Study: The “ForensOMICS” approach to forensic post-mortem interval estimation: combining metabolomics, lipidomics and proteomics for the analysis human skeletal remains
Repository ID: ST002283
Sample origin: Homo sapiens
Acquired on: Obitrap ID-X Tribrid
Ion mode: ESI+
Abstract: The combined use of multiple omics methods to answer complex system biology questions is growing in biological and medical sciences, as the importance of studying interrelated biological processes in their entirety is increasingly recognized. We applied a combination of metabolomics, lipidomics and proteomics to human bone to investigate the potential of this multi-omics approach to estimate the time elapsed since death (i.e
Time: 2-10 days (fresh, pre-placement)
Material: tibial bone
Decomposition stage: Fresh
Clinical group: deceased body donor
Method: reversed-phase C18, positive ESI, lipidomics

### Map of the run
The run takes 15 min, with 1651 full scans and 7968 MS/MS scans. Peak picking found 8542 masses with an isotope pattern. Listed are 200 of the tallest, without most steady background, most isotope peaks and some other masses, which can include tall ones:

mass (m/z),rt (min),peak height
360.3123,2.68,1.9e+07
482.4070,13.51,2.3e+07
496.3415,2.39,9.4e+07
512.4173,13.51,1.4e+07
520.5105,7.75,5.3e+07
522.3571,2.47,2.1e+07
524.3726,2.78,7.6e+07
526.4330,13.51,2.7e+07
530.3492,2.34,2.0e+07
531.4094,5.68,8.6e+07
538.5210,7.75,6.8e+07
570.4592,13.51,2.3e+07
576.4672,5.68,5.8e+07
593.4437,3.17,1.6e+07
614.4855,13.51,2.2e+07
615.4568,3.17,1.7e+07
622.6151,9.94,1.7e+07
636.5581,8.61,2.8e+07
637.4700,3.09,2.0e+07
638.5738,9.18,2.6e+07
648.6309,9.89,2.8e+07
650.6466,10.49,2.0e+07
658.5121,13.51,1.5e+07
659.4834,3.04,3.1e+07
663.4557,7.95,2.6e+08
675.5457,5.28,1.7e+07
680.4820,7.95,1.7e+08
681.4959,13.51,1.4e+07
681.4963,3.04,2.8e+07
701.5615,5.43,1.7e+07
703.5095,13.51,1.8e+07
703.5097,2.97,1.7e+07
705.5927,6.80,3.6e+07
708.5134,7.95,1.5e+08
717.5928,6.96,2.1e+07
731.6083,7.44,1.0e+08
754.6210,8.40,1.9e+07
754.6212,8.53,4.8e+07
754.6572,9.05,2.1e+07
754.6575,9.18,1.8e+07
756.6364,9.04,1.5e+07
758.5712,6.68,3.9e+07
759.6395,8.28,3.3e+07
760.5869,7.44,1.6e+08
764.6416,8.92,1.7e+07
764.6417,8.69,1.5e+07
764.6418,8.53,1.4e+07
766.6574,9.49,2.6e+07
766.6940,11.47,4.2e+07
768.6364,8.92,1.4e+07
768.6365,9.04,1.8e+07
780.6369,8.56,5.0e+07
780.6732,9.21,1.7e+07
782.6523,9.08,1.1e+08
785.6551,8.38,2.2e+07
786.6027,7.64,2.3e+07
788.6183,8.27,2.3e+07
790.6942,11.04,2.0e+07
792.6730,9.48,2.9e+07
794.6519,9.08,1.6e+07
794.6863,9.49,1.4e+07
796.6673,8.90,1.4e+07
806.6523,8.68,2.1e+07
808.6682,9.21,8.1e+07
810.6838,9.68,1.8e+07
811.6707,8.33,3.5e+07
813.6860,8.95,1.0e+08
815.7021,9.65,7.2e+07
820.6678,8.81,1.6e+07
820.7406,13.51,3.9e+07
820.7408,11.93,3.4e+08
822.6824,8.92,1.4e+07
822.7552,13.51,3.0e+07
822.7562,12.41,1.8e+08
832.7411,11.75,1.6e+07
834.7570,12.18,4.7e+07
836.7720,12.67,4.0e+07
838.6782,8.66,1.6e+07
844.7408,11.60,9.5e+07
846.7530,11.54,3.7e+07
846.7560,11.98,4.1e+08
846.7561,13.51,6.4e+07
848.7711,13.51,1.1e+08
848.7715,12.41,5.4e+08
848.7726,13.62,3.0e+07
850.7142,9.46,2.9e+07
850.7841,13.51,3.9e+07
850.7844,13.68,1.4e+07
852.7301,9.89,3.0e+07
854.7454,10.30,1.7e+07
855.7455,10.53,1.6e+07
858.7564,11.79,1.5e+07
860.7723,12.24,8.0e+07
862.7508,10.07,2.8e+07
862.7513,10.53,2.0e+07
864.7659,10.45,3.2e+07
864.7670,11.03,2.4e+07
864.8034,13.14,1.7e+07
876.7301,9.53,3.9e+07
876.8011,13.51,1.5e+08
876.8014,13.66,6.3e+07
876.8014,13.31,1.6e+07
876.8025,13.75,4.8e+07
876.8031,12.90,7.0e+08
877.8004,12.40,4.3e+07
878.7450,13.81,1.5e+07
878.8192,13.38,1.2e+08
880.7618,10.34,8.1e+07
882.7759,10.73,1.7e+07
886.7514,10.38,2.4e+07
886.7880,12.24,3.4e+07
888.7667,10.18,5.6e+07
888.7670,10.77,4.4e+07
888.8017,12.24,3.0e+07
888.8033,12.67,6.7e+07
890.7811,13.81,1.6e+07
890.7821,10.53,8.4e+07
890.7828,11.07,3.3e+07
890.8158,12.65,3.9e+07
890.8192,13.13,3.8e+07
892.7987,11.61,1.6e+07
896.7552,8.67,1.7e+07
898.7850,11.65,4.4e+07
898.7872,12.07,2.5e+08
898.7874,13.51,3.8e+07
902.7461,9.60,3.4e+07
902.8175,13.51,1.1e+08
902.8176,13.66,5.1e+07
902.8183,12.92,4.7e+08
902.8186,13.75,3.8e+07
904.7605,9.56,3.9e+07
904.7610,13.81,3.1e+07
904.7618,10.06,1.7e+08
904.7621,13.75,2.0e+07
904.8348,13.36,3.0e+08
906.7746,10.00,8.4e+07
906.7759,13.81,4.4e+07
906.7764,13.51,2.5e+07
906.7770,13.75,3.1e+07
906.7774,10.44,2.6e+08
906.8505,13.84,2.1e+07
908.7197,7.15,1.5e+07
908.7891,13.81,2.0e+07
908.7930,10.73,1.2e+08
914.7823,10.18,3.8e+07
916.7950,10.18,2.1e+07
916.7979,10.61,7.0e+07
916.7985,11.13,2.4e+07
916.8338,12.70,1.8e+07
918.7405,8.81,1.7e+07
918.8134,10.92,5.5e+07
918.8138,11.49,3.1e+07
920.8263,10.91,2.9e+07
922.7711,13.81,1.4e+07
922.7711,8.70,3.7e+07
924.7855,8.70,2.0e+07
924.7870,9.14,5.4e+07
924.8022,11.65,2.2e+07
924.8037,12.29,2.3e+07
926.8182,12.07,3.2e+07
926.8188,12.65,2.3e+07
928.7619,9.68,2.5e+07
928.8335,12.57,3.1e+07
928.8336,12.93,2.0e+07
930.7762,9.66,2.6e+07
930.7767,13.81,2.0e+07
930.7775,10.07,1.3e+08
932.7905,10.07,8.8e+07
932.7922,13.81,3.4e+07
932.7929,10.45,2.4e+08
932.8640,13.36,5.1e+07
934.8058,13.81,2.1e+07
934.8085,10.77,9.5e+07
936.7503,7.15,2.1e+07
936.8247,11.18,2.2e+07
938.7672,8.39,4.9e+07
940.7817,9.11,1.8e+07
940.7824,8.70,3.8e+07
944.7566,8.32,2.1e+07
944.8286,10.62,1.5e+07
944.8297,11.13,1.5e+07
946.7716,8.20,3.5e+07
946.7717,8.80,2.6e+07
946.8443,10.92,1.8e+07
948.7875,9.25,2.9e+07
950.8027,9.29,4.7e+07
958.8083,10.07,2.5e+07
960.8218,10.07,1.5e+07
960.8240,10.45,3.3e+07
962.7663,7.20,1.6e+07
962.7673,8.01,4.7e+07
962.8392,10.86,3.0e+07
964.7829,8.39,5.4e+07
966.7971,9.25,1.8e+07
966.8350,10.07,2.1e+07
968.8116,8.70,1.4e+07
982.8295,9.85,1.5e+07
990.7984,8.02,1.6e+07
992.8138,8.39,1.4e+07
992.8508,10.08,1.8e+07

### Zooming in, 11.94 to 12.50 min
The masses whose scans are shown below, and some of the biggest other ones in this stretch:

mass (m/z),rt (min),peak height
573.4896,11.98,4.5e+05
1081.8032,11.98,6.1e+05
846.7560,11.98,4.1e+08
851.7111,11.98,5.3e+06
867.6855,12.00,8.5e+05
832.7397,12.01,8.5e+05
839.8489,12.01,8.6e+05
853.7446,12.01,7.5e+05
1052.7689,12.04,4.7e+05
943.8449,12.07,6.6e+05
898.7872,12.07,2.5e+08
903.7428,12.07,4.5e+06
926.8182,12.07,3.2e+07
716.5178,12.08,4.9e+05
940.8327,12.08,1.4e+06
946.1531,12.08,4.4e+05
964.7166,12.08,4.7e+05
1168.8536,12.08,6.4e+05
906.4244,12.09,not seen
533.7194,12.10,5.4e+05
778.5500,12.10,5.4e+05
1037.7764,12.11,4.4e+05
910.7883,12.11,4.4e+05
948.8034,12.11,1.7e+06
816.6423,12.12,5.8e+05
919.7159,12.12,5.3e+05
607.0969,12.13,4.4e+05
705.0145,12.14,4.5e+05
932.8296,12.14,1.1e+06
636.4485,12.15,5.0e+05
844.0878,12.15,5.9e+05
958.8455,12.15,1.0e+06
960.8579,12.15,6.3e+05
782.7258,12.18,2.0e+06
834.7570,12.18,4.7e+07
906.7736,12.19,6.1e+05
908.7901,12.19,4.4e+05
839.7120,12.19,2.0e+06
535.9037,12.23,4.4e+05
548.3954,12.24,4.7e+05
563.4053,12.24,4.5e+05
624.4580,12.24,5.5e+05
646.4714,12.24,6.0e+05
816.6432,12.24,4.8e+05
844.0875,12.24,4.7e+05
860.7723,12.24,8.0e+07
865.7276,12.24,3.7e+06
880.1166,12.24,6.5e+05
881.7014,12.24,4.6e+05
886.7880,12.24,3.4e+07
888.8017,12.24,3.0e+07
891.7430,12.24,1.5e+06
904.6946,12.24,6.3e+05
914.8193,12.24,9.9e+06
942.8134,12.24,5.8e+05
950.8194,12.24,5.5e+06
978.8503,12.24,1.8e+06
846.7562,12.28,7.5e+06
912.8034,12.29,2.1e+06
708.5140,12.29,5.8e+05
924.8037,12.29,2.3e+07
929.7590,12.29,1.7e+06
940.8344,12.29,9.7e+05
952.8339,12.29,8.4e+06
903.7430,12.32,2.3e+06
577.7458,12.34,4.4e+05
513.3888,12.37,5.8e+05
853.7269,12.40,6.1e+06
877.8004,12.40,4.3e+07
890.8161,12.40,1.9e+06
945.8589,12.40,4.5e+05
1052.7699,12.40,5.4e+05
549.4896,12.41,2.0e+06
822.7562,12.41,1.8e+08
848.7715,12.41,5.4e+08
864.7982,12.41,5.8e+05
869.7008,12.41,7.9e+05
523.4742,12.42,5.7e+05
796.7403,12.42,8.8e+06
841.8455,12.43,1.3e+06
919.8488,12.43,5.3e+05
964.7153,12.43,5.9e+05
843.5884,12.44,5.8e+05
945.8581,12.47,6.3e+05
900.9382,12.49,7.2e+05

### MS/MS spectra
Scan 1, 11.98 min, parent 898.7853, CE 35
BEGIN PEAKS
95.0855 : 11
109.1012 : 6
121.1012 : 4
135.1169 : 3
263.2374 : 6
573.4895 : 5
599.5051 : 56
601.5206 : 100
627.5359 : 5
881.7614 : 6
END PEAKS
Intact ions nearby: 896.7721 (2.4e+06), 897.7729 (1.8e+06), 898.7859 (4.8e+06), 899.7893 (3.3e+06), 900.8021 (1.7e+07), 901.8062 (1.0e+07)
Level 3: TG 54:5 | C57H100O6 | [M+NH4]+. Only the total of carbons and double bonds is known.
Assigned peaks: 95.0855 = C7H11+; 109.1012 = C8H13+; 263.2374 = C18H31O+; 573.4895 = C37H65O4+; 599.5051 = C39H67O4+; 601.5206 = C39H69O4+; 627.5359 = C41H71O4+; 881.7614 = C57H101O6+

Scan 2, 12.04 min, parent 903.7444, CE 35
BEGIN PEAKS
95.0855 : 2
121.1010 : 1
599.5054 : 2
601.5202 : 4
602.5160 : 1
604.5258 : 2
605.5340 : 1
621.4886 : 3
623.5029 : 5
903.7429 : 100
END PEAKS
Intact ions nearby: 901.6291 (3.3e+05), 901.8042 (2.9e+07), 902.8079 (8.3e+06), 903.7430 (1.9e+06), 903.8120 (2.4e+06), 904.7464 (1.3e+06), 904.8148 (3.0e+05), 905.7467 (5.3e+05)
Comes out with scan 1, and the two masses fit one molecule, C57H100O6, as [M+NH4]+ there and [M+Na]+ here. The ion is then C57H100NaO6+.
Assigned peaks: 95.0855 = C7H11+; 599.5054 = C39H67O4+; 601.5202 = C39H69O4+; 621.4886 = C41H65O4+; 903.7429 = C57H100NaO6+ (precursor)

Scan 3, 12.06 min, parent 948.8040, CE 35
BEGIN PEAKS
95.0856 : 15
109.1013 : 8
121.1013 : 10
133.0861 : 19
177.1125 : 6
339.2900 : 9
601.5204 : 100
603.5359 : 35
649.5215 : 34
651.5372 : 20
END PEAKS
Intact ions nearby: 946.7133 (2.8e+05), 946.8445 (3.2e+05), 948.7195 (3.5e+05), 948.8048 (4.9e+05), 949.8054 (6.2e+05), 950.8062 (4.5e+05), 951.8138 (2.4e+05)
Likely formula C61H102O6 ([M+NH4]+, ion C61H106NO6+). (p = 0.99).
Assigned peaks: 95.0856 = C7H11+; 109.1013 = C8H13+; 339.2900 = C21H39O3+; 601.5204 = C39H69O4+; 603.5359 = C39H71O4+; 649.5215 = C43H69O4+; 651.5372 = C43H71O4+

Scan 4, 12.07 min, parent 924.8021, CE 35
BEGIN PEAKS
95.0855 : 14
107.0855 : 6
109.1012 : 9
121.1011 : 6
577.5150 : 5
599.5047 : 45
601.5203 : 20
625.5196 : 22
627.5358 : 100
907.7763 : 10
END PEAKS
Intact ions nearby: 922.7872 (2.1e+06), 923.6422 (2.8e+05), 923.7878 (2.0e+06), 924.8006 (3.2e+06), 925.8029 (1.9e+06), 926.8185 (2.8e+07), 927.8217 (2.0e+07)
Lipid: TG 56:6 (C59H102O6, [M+NH4]+). Sum composition; the individual chains are not resolved.
Assigned peaks: 95.0855 = C7H11+; 107.0855 = C8H11+; 109.1012 = C8H13+; 599.5047 = C39H67O4+; 601.5203 = C39H69O4+; 625.5196 = C41H69O4+; 627.5358 = C41H71O4+; 907.7763 = C59H103O6+

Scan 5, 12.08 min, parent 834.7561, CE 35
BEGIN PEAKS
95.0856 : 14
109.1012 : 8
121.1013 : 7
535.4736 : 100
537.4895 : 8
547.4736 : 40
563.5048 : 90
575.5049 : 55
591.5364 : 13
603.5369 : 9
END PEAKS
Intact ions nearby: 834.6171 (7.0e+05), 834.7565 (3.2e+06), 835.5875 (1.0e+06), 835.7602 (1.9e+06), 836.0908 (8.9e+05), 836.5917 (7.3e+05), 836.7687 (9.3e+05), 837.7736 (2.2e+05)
Level 3: TG 49:2 | C52H96O6 | [M+NH4]+.
Assigned peaks: 95.0856 = C7H11+; 109.1012 = C8H13+; 535.4736 = C34H63O4+; 537.4895 = C34H65O4+; 547.4736 = C35H63O4+; 563.5048 = C36H67O4+; 575.5049 = C37H67O4+; 591.5364 = C38H71O4+; 603.5369 = C39H71O4+

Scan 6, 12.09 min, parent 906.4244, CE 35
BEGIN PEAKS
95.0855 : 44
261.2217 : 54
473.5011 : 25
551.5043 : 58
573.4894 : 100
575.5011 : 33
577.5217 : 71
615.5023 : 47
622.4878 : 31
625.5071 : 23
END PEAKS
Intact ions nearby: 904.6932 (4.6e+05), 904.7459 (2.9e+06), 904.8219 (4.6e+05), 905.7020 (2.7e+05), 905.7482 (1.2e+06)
By mass alone: 95.0855 C7H11+.

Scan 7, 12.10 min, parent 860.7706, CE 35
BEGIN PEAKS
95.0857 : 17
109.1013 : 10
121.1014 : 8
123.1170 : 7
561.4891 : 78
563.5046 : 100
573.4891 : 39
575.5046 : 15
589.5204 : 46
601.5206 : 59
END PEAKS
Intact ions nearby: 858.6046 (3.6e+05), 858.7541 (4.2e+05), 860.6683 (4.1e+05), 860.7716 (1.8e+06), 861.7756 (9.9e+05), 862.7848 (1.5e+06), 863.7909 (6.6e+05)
Level 3: TG 51:3 | C54H98O6 | [M+NH4]+. Only the total of carbons and double bonds is known.
Assigned peaks: 95.0857 = C7H11+; 109.1013 = C8H13+; 123.1170 = C9H15+; 561.4891 = C36H65O4+; 563.5046 = C36H67O4+; 573.4891 = C37H65O4+; 575.5046 = C37H67O4+; 589.5204 = C38H69O4+; 601.5206 = C39H69O4+

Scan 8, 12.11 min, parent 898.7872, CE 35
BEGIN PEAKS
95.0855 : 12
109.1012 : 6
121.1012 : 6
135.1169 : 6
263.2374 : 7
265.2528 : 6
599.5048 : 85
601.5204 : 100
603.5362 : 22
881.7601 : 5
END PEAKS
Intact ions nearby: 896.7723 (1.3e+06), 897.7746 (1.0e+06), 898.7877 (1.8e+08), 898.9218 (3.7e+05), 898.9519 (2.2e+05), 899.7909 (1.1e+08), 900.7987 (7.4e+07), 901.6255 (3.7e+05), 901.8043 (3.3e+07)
Level 3: TG 54:5 | C57H100O6 | [M+NH4]+. Only the total of carbons and double bonds is known.
Assigned peaks: 95.0855 = C7H11+; 109.1012 = C8H13+; 263.2374 = C18H31O+; 265.2528 = C18H33O+; 599.5048 = C39H67O4+; 601.5204 = C39H69O4+; 603.5362 = C39H71O4+; 881.7601 = C57H101O6+

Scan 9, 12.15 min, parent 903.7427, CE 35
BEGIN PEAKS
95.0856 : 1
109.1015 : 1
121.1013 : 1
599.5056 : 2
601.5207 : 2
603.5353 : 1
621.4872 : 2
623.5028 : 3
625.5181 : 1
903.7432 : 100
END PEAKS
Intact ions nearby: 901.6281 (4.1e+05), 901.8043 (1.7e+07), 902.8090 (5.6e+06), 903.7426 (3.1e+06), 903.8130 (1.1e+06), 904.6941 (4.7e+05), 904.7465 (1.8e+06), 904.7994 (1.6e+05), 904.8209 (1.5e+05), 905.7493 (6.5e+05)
Comes out with scan 1, and together they fit one molecule, C57H100O6, as [M+NH4]+ there and [M+Na]+ here. So this ion is probably C57H100NaO6+.
Assigned peaks: 95.0856 = C7H11+; 109.1015 = C8H13+; 599.5056 = C39H67O4+; 601.5207 = C39H69O4+; 903.7432 = C57H100NaO6+ (precursor)

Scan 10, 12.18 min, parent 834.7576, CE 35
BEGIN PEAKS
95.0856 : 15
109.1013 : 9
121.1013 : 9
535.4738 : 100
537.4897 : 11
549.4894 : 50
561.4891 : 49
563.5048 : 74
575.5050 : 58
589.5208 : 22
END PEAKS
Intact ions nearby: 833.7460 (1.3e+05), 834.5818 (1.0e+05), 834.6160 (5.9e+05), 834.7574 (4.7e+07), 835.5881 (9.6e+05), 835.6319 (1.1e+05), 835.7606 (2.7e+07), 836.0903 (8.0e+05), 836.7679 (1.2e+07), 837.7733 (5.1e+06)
[M+NH4]+ of TG 49:2, C52H96O6 (rule-based lipid annotation).
Assigned peaks: 95.0856 = C7H11+; 109.1013 = C8H13+; 535.4738 = C34H63O4+; 537.4897 = C34H65O4+; 549.4894 = C35H65O4+; 561.4891 = C36H65O4+; 563.5048 = C36H67O4+; 575.5050 = C37H67O4+; 589.5208 = C38H69O4+

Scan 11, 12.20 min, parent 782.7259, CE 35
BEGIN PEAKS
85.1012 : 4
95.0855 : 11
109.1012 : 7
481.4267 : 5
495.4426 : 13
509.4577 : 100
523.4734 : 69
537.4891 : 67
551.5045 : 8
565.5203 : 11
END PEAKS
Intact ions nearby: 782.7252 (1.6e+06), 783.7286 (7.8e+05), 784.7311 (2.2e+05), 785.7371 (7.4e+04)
[M+NH4]+ of TG 45:0, C48H92O6 (rule-based lipid annotation).
Assigned peaks: 95.0855 = C7H11+; 109.1012 = C8H13+; 481.4267 = C30H57O4+; 495.4426 = C31H59O4+; 509.4577 = C32H61O4+; 523.4734 = C33H63O4+; 537.4891 = C34H65O4+; 551.5045 = C35H67O4+; 565.5203 = C36H69O4+

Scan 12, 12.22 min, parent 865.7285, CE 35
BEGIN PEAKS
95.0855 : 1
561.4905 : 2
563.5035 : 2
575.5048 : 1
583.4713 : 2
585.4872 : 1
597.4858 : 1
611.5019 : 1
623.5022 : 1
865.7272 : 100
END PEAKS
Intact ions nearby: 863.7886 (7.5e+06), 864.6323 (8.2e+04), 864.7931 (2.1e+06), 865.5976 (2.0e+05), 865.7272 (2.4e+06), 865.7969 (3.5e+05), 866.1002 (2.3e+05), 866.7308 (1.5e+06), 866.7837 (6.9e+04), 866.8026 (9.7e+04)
Elutes with scan 7, and together they fit one molecule, C54H98O6, as [M+NH4]+ there and [M+Na]+ here. The ion is then C54H98NaO6+.
Assigned peaks: 95.0855 = C7H11+; 561.4905 = C36H65O4+; 575.5048 = C37H67O4+; 623.5022 = C39H68NaO4+; 865.7272 = C54H98NaO6+ (precursor)

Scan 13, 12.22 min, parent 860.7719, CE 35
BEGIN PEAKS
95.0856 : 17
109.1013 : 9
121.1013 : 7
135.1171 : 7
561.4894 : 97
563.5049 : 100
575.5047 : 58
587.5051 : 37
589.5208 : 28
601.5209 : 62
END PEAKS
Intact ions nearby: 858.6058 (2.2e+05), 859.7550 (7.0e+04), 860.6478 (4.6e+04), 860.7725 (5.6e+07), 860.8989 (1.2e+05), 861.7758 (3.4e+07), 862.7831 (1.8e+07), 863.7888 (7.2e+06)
Lipid: TG 51:3 (C54H98O6, [M+NH4]+).
Assigned peaks: 95.0856 = C7H11+; 109.1013 = C8H13+; 561.4894 = C36H65O4+; 563.5049 = C36H67O4+; 575.5047 = C37H67O4+; 587.5051 = C38H67O4+; 589.5208 = C38H69O4+; 601.5209 = C39H69O4+

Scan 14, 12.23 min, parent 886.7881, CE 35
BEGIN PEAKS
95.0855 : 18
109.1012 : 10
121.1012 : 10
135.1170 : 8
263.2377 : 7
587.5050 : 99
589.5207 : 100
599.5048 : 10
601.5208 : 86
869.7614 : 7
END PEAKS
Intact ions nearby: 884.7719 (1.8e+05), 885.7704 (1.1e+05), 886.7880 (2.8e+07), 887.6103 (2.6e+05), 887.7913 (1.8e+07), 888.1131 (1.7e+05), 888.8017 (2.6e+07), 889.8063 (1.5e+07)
Level 3: TG 53:4 | C56H100O6 | [M+NH4]+.
Assigned peaks: 95.0855 = C7H11+; 109.1012 = C8H13+; 263.2377 = C18H31O+; 587.5050 = C38H67O4+; 589.5207 = C38H69O4+; 599.5048 = C39H67O4+; 601.5208 = C39H69O4+; 869.7614 = C56H101O6+

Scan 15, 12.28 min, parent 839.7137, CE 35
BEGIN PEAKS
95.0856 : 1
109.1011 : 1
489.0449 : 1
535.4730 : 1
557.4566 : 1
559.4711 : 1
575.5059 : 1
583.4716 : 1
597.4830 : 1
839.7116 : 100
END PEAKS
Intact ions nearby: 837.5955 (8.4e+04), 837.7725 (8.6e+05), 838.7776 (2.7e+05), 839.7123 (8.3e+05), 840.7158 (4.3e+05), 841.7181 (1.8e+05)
Elutes with scan 5, and together they fit one molecule, C52H96O6, as [M+NH4]+ there and [M+Na]+ here. The ion is then C52H96NaO6+.
Assigned peaks: 95.0856 = C7H11+; 109.1011 = C8H13+; 535.4730 = C34H63O4+; 575.5059 = C37H67O4+; 583.4716 = C36H64NaO4+; 839.7116 = C52H96NaO6+ (precursor)

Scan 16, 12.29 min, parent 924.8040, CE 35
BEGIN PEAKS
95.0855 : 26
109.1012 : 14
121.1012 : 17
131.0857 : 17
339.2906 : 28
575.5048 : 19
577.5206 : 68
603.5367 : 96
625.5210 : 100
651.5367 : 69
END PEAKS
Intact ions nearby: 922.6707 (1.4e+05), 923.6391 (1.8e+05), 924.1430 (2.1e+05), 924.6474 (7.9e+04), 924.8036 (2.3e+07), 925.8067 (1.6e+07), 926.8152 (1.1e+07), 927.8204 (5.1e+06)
Level 3: TG 56:6 | C59H102O6 | [M+NH4]+.
Assigned peaks: 95.0855 = C7H11+; 109.1012 = C8H13+; 131.0857 = C10H11+; 339.2906 = C21H39O3+; 575.5048 = C37H67O4+; 577.5206 = C37H69O4+; 603.5367 = C39H71O4+; 625.5210 = C41H69O4+; 651.5367 = C43H71O4+

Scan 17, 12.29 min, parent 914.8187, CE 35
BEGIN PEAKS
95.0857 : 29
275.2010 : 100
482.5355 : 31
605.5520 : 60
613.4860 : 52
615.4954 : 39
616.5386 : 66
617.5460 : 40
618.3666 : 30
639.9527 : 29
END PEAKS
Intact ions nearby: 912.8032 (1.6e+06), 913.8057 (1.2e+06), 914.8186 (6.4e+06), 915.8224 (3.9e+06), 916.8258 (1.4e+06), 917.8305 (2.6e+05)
Best ion formula, uncertain: C58H108NO6+.

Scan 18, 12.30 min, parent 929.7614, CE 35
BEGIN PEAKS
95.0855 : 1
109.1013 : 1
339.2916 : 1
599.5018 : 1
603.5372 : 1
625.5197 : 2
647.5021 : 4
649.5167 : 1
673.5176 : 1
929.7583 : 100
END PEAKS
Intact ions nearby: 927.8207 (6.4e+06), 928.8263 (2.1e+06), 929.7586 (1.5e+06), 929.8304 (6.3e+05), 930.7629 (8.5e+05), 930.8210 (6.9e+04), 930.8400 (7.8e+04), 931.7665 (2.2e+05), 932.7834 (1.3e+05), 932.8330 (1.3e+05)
Best ion formula, uncertain: C59H102NaO6+.
Assigned peaks: 95.0855 = C7H11+; 109.1013 = C8H13+; 603.5372 = C39H71O4+; 673.5176 = C43H70NaO4+; 929.7583 = C59H102NaO6+ (precursor)

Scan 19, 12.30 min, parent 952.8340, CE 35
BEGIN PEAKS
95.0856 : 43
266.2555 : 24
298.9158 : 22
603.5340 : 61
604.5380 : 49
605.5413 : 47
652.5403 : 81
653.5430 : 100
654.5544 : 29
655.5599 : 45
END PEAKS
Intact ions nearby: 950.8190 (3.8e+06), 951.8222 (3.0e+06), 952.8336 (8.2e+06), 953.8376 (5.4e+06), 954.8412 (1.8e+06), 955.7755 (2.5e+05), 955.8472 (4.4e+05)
Ion formula C61H110NO6+; adduct and structure open.

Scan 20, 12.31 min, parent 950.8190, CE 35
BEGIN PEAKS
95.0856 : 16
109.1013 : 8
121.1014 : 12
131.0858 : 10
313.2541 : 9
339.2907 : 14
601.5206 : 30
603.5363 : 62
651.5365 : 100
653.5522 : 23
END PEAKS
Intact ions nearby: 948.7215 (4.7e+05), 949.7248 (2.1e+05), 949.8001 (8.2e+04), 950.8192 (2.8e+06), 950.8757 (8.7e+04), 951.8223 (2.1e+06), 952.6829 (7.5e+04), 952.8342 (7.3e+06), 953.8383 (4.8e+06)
[M+NH4]+ of TG 58:7, C61H104O6 (rule-based lipid annotation). Sum composition; the individual chains are not resolved.
Assigned peaks: 95.0856 = C7H11+; 109.1013 = C8H13+; 131.0858 = C10H11+; 313.2541 = C22H33O+; 339.2907 = C21H39O3+; 601.5206 = C39H69O4+; 603.5363 = C39H71O4+; 651.5365 = C43H71O4+; 653.5522 = C43H73O4+

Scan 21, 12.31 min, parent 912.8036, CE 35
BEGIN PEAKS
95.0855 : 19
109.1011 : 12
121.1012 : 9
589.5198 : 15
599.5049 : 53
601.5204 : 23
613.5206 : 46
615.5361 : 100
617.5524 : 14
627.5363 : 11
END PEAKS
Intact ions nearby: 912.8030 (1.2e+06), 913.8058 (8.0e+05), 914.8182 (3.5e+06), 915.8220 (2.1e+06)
[M+NH4]+ of TG 55:5, C58H102O6 (rule-based lipid annotation).
Assigned peaks: 95.0855 = C7H11+; 109.1011 = C8H13+; 589.5198 = C38H69O4+; 599.5049 = C39H67O4+; 601.5204 = C39H69O4+; 613.5206 = C40H69O4+; 615.5361 = C40H71O4+; 617.5524 = C40H73O4+; 627.5363 = C41H71O4+

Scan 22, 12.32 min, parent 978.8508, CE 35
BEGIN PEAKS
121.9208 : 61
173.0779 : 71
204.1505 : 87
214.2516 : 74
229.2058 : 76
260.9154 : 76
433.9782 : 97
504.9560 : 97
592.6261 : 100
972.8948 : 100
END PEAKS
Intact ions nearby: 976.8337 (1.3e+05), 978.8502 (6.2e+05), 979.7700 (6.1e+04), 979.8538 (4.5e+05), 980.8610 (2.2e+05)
Best ion formula, uncertain: C63H112NO6+. Much of the strong signal is not assigned to this ion.

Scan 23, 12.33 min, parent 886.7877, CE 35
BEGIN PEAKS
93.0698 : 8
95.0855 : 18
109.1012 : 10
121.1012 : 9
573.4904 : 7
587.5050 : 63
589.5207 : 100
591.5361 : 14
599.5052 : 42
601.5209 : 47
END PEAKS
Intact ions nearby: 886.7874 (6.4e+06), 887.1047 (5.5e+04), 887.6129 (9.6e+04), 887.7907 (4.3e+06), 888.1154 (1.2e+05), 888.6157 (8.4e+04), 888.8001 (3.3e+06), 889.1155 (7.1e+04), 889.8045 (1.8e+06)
triacylglycerol; TG 53:4; C56H100O6; [M+NH4]+. Only the total of carbons and double bonds is known.
Assigned peaks: 93.0698 = C7H9+; 95.0855 = C7H11+; 109.1012 = C8H13+; 573.4904 = C37H65O4+; 587.5050 = C38H67O4+; 589.5207 = C38H69O4+; 591.5361 = C38H71O4+; 599.5052 = C39H67O4+; 601.5209 = C39H69O4+

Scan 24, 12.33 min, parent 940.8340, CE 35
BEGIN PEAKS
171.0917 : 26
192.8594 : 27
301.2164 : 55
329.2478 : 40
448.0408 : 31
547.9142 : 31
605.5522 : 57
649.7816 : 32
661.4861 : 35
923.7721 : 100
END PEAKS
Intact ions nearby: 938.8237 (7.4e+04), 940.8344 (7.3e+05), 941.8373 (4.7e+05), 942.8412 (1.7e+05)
Best ion formula, uncertain: C60H110NO6+.

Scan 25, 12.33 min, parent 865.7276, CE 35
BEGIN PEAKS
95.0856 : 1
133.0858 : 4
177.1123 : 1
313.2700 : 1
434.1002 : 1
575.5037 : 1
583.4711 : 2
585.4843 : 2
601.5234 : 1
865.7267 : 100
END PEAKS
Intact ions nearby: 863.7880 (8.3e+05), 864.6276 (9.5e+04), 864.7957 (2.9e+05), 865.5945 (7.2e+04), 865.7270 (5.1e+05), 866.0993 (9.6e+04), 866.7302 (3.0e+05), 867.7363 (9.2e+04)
This mass peaks at the same time as that of scan 7, and together they fit one molecule, C54H98O6, as [M+NH4]+ there and [M+Na]+ here. So this ion is probably C54H98NaO6+.
Assigned peaks: 95.0856 = C7H11+; 585.4843 = C36H66NaO4+; 865.7267 = C54H98NaO6+ (precursor)

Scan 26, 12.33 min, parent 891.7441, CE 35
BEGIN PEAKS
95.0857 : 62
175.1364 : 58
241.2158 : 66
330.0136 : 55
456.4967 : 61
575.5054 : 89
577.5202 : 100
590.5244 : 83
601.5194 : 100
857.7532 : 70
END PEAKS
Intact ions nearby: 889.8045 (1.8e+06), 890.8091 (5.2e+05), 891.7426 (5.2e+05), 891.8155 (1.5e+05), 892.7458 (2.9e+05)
Elutes with scan 14, and the two masses fit one molecule, C56H100O6, as [M+NH4]+ there and [M+Na]+ here. So this ion is probably C56H100NaO6+.
Assigned peaks: 95.0857 = C7H11+; 241.2158 = C15H29O2+; 575.5054 = C37H67O4+; 577.5202 = C37H69O4+

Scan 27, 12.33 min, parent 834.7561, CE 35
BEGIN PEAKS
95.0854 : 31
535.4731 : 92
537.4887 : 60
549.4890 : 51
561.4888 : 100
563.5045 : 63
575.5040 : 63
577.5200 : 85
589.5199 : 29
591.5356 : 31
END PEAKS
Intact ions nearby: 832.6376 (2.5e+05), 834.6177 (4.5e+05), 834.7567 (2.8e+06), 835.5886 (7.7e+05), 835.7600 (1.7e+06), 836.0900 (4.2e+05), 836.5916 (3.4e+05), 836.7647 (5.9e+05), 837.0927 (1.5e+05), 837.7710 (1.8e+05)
triacylglycerol; TG 49:2; C52H96O6; [M+NH4]+.
Assigned peaks: 95.0854 = C7H11+; 535.4731 = C34H63O4+; 537.4887 = C34H65O4+; 549.4890 = C35H65O4+; 561.4888 = C36H65O4+; 563.5045 = C36H67O4+; 575.5040 = C37H67O4+; 577.5200 = C37H69O4+; 589.5199 = C38H69O4+; 591.5356 = C38H71O4+

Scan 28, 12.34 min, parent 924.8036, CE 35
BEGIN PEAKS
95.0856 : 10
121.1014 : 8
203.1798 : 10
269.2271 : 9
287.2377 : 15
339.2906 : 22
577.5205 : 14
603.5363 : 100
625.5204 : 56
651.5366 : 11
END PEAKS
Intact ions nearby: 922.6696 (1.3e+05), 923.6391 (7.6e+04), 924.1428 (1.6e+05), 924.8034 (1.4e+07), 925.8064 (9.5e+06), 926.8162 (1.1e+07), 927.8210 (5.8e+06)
Lipid: TG 56:6 (C59H102O6, [M+NH4]+).
Assigned peaks: 95.0856 = C7H11+; 203.1798 = C15H23+; 269.2271 = C20H29+; 287.2377 = C20H31O+; 339.2906 = C21H39O3+; 577.5205 = C37H69O4+; 603.5363 = C39H71O4+; 625.5204 = C41H69O4+; 651.5366 = C43H71O4+

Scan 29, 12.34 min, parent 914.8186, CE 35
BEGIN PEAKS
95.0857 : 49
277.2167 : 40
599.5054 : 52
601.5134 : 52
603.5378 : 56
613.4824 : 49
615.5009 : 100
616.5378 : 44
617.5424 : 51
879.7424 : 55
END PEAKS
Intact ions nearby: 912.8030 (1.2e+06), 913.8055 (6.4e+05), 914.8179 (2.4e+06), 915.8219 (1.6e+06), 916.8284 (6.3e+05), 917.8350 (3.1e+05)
Ion formula C58H108NO6+; adduct and structure open.

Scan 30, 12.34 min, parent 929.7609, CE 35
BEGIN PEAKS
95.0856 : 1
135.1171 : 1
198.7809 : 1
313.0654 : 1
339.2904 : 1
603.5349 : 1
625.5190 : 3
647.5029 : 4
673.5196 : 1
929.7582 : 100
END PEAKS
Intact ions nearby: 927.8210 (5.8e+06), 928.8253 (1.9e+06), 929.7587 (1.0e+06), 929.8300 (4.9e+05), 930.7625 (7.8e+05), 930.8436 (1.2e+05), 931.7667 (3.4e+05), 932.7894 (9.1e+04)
Best ion formula, uncertain: C59H102NaO6+.
Assigned peaks: 95.0856 = C7H11+; 339.2904 = C21H39O3+; 673.5196 = C43H70NaO4+; 929.7582 = C59H102NaO6+ (precursor)

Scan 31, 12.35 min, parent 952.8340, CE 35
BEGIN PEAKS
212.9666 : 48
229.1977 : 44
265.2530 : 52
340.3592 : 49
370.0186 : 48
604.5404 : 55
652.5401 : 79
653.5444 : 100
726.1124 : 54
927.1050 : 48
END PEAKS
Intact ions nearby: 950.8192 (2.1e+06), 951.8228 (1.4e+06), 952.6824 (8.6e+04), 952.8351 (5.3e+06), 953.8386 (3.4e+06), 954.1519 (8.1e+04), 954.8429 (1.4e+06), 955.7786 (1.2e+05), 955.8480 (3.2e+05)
Ion formula C61H110NO6+; adduct and structure open.

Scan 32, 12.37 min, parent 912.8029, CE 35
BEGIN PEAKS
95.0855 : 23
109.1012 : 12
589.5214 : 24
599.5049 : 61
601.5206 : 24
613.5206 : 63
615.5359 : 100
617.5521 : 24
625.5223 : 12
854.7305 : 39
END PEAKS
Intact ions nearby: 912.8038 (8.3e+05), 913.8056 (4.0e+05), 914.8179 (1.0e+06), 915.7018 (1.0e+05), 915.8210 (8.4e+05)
Best ion formula, uncertain: C58H106NO6+.
Assigned peaks: 95.0855 = C7H11+; 109.1012 = C8H13+; 589.5214 = C38H69O4+; 599.5049 = C39H67O4+; 601.5206 = C39H69O4+; 613.5206 = C40H69O4+; 615.5359 = C40H71O4+; 617.5521 = C40H73O4+

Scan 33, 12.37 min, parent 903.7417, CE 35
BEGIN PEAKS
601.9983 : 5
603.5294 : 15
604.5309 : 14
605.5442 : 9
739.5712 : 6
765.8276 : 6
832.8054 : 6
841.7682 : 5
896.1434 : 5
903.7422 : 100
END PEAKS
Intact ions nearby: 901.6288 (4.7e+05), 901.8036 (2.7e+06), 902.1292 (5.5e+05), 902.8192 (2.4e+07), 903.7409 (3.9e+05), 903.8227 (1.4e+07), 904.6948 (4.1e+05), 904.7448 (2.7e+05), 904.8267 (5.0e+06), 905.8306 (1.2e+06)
Best ion formula, uncertain: C59H99O6+. A better scan would help confirm this. The spectrum may be mixed.

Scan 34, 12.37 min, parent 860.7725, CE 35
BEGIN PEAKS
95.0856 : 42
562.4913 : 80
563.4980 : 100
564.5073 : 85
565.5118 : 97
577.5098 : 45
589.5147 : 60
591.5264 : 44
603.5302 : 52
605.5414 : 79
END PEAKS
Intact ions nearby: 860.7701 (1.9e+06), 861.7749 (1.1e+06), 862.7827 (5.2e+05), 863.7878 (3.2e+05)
triacylglycerol; TG 51:3; C54H98O6; [M+NH4]+.
Assigned peaks: 95.0856 = C7H11+

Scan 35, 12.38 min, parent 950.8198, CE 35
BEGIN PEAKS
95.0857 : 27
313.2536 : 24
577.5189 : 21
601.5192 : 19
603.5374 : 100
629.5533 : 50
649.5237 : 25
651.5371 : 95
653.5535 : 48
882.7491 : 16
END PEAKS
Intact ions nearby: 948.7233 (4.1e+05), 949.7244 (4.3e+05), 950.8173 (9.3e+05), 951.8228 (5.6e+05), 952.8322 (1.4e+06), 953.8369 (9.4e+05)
Ion formula C61H108NO6+; adduct and structure open. (p = 1.00). Likely class: Glycerolipids.
Assigned peaks: 95.0857 = C7H11+; 313.2536 = C22H33O+; 577.5189 = C37H69O4+; 601.5192 = C39H69O4+; 651.5371 = C43H71O4+; 653.5535 = C43H73O4+; 882.7491 = C60H98O4+•

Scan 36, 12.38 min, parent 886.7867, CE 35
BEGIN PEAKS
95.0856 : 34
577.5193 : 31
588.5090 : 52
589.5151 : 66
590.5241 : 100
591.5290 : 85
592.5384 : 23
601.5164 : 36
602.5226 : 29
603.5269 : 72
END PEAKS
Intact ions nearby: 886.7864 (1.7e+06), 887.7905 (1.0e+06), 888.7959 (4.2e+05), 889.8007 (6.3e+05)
Ion formula C56H104NO6+; adduct and structure open.

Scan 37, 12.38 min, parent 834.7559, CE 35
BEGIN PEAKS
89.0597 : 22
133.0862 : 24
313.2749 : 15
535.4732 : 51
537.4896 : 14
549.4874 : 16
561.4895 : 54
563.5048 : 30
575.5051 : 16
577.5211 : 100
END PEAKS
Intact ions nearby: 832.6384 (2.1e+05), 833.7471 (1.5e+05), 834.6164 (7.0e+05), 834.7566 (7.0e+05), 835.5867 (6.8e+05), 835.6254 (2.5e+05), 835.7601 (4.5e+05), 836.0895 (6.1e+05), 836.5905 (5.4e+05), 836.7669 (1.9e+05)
triacylglycerol; TG 49:2; C52H96O6; [M+NH4]+.
Assigned peaks: 313.2749 = C19H37O3+; 535.4732 = C34H63O4+; 537.4896 = C34H65O4+; 549.4874 = C35H65O4+; 561.4895 = C36H65O4+; 563.5048 = C36H67O4+; 575.5051 = C37H67O4+; 577.5211 = C37H69O4+

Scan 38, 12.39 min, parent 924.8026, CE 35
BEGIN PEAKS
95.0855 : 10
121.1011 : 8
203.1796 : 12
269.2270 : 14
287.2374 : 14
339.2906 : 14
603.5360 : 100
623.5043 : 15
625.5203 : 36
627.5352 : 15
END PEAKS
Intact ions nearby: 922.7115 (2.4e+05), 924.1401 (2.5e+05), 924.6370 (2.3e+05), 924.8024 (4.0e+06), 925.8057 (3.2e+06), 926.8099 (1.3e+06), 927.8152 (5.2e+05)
Best ion formula, uncertain: C59H106NO6+.
Assigned peaks: 95.0855 = C7H11+; 203.1796 = C15H23+; 269.2270 = C20H29+; 287.2374 = C20H31O+; 339.2906 = C21H39O3+; 603.5360 = C39H71O4+; 623.5043 = C41H67O4+; 625.5203 = C41H69O4+; 627.5352 = C41H71O4+

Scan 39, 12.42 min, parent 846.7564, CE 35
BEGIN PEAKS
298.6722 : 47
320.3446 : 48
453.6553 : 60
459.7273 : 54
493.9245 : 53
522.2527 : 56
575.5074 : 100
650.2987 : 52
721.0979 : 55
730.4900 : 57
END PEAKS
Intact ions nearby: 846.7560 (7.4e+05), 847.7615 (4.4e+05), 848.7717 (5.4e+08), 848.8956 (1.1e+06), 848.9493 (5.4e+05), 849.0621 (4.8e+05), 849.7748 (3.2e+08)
Best ion formula, uncertain: C53H100NO6+. Much of the strong signal is not assigned to this ion.

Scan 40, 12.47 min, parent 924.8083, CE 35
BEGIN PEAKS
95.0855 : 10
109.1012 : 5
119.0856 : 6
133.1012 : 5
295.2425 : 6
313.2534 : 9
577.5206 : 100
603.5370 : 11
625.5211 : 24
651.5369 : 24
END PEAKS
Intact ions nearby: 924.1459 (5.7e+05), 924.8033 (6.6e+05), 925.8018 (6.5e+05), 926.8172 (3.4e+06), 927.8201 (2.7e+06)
triacylglycerol; TG 56:6; C59H102O6; [M+NH4]+. Sum composition; the individual chains are not resolved.
Assigned peaks: 95.0855 = C7H11+; 109.1012 = C8H13+; 119.0856 = C9H11+; 133.1012 = C10H13+; 295.2425 = C22H31+; 313.2534 = C22H33O+; 577.5206 = C37H69O4+; 603.5370 = C39H71O4+; 625.5211 = C41H69O4+; 651.5369 = C43H71O4+

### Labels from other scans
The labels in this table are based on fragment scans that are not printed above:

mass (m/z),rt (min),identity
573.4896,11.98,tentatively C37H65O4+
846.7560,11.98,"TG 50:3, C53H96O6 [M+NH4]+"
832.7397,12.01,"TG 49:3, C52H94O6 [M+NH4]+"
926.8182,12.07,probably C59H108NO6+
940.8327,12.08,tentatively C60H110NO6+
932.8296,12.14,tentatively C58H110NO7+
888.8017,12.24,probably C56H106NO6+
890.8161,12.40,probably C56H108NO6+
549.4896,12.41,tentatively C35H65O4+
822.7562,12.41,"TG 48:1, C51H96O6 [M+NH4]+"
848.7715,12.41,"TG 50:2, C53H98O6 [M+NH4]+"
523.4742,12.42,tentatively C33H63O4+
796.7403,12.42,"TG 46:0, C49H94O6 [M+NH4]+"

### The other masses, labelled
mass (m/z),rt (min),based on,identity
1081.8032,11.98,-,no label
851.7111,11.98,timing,probably [M+Na]+ of the molecule that gives 846.7560 (TG 50:3)
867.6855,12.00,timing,probably [M+K]+ of the molecule that gives 846.7560 (TG 50:3)
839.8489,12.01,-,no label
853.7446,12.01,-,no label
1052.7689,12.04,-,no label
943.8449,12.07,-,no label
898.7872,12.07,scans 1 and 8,"TG 54:5, C57H100O6 [M+NH4]+"
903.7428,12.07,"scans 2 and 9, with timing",probably [M+Na]+ of the molecule that gives 898.7872 (TG 54:5)
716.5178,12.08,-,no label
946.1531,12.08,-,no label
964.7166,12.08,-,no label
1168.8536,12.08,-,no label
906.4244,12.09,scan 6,no label
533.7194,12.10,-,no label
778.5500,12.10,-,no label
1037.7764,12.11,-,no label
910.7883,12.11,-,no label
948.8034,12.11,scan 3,probably C61H102O6 [M+NH4]+
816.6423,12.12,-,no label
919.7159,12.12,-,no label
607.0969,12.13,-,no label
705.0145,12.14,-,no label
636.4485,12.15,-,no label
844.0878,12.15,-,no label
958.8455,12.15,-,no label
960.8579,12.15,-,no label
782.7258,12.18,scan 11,"TG 45:0, C48H92O6 [M+NH4]+"
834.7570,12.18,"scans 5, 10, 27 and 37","TG 49:2, C52H96O6 [M+NH4]+"
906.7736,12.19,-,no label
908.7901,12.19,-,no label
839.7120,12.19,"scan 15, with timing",probably [M+Na]+ of the molecule that gives 834.7570 (TG 49:2)
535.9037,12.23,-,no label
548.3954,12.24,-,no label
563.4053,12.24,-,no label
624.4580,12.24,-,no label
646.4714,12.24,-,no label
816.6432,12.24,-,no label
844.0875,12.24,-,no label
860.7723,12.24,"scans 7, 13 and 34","TG 51:3, C54H98O6 [M+NH4]+"
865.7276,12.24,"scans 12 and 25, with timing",probably [M+Na]+ of the molecule that gives 860.7723 (TG 51:3)
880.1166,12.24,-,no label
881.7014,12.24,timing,probably [M+K]+ of the molecule that gives 860.7723 (TG 51:3)
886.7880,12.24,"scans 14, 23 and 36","TG 53:4, C56H100O6 [M+NH4]+"
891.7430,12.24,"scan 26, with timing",probably [M+Na]+ of the molecule that gives 886.7880 (TG 53:4)
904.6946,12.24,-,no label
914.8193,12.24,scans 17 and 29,tentatively C58H108NO6+
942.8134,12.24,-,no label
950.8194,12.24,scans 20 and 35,"TG 58:7, C61H104O6 [M+NH4]+"
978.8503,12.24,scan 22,tentatively C63H112NO6+ (the spectrum may be mixed)
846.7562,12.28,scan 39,tentatively C53H100NO6+ (the spectrum may be mixed)
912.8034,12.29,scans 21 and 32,"TG 55:5, C58H102O6 [M+NH4]+"
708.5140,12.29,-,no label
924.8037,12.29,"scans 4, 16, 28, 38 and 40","TG 56:6, C59H102O6 [M+NH4]+"
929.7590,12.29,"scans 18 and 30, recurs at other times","tentatively C59H102NaO6+ (perhaps background, or a peak's tail)"
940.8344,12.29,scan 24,tentatively C60H110NO6+
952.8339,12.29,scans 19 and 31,probably C61H110NO6+
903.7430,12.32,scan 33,tentatively C59H99O6+ (the spectrum may be mixed)
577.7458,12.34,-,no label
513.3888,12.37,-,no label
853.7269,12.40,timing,probably [M+Na]+ of the molecule that gives 848.7715 (TG 50:2)
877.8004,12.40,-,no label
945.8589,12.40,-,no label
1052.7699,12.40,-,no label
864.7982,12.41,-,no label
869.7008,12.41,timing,probably [M+K]+ of the molecule that gives 848.7715 (TG 50:2)
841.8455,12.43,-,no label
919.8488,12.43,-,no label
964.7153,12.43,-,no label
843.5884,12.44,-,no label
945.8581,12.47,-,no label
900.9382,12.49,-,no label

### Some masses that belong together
- At 11.98 min, 3 masses probably come from one molecule, TG 50:3 (C53H96O6): 846.7560 [M+NH4]+, 851.7111 [M+Na]+ and 867.6855 [M+K]+.
- At 12.07 min, 2 masses probably come from one molecule, TG 54:5 (C57H100O6): 898.7872 [M+NH4]+ and 903.7428 [M+Na]+.
- At 12.18 min, 2 masses probably come from one molecule, TG 49:2 (C52H96O6): 834.7570 [M+NH4]+ and 839.7120 [M+Na]+.
- At 12.24 min, 3 masses probably come from one molecule, TG 51:3 (C54H98O6): 860.7723 [M+NH4]+, 865.7276 [M+Na]+ and 881.7014 [M+K]+.
- At 12.24 min, 2 masses probably come from one molecule, TG 53:4 (C56H100O6): 886.7880 [M+NH4]+ and 891.7430 [M+Na]+.
- At 12.41 min, 3 masses probably come from one molecule, TG 50:2 (C53H98O6): 848.7715 [M+NH4]+, 853.7269 [M+Na]+ and 869.7008 [M+K]+.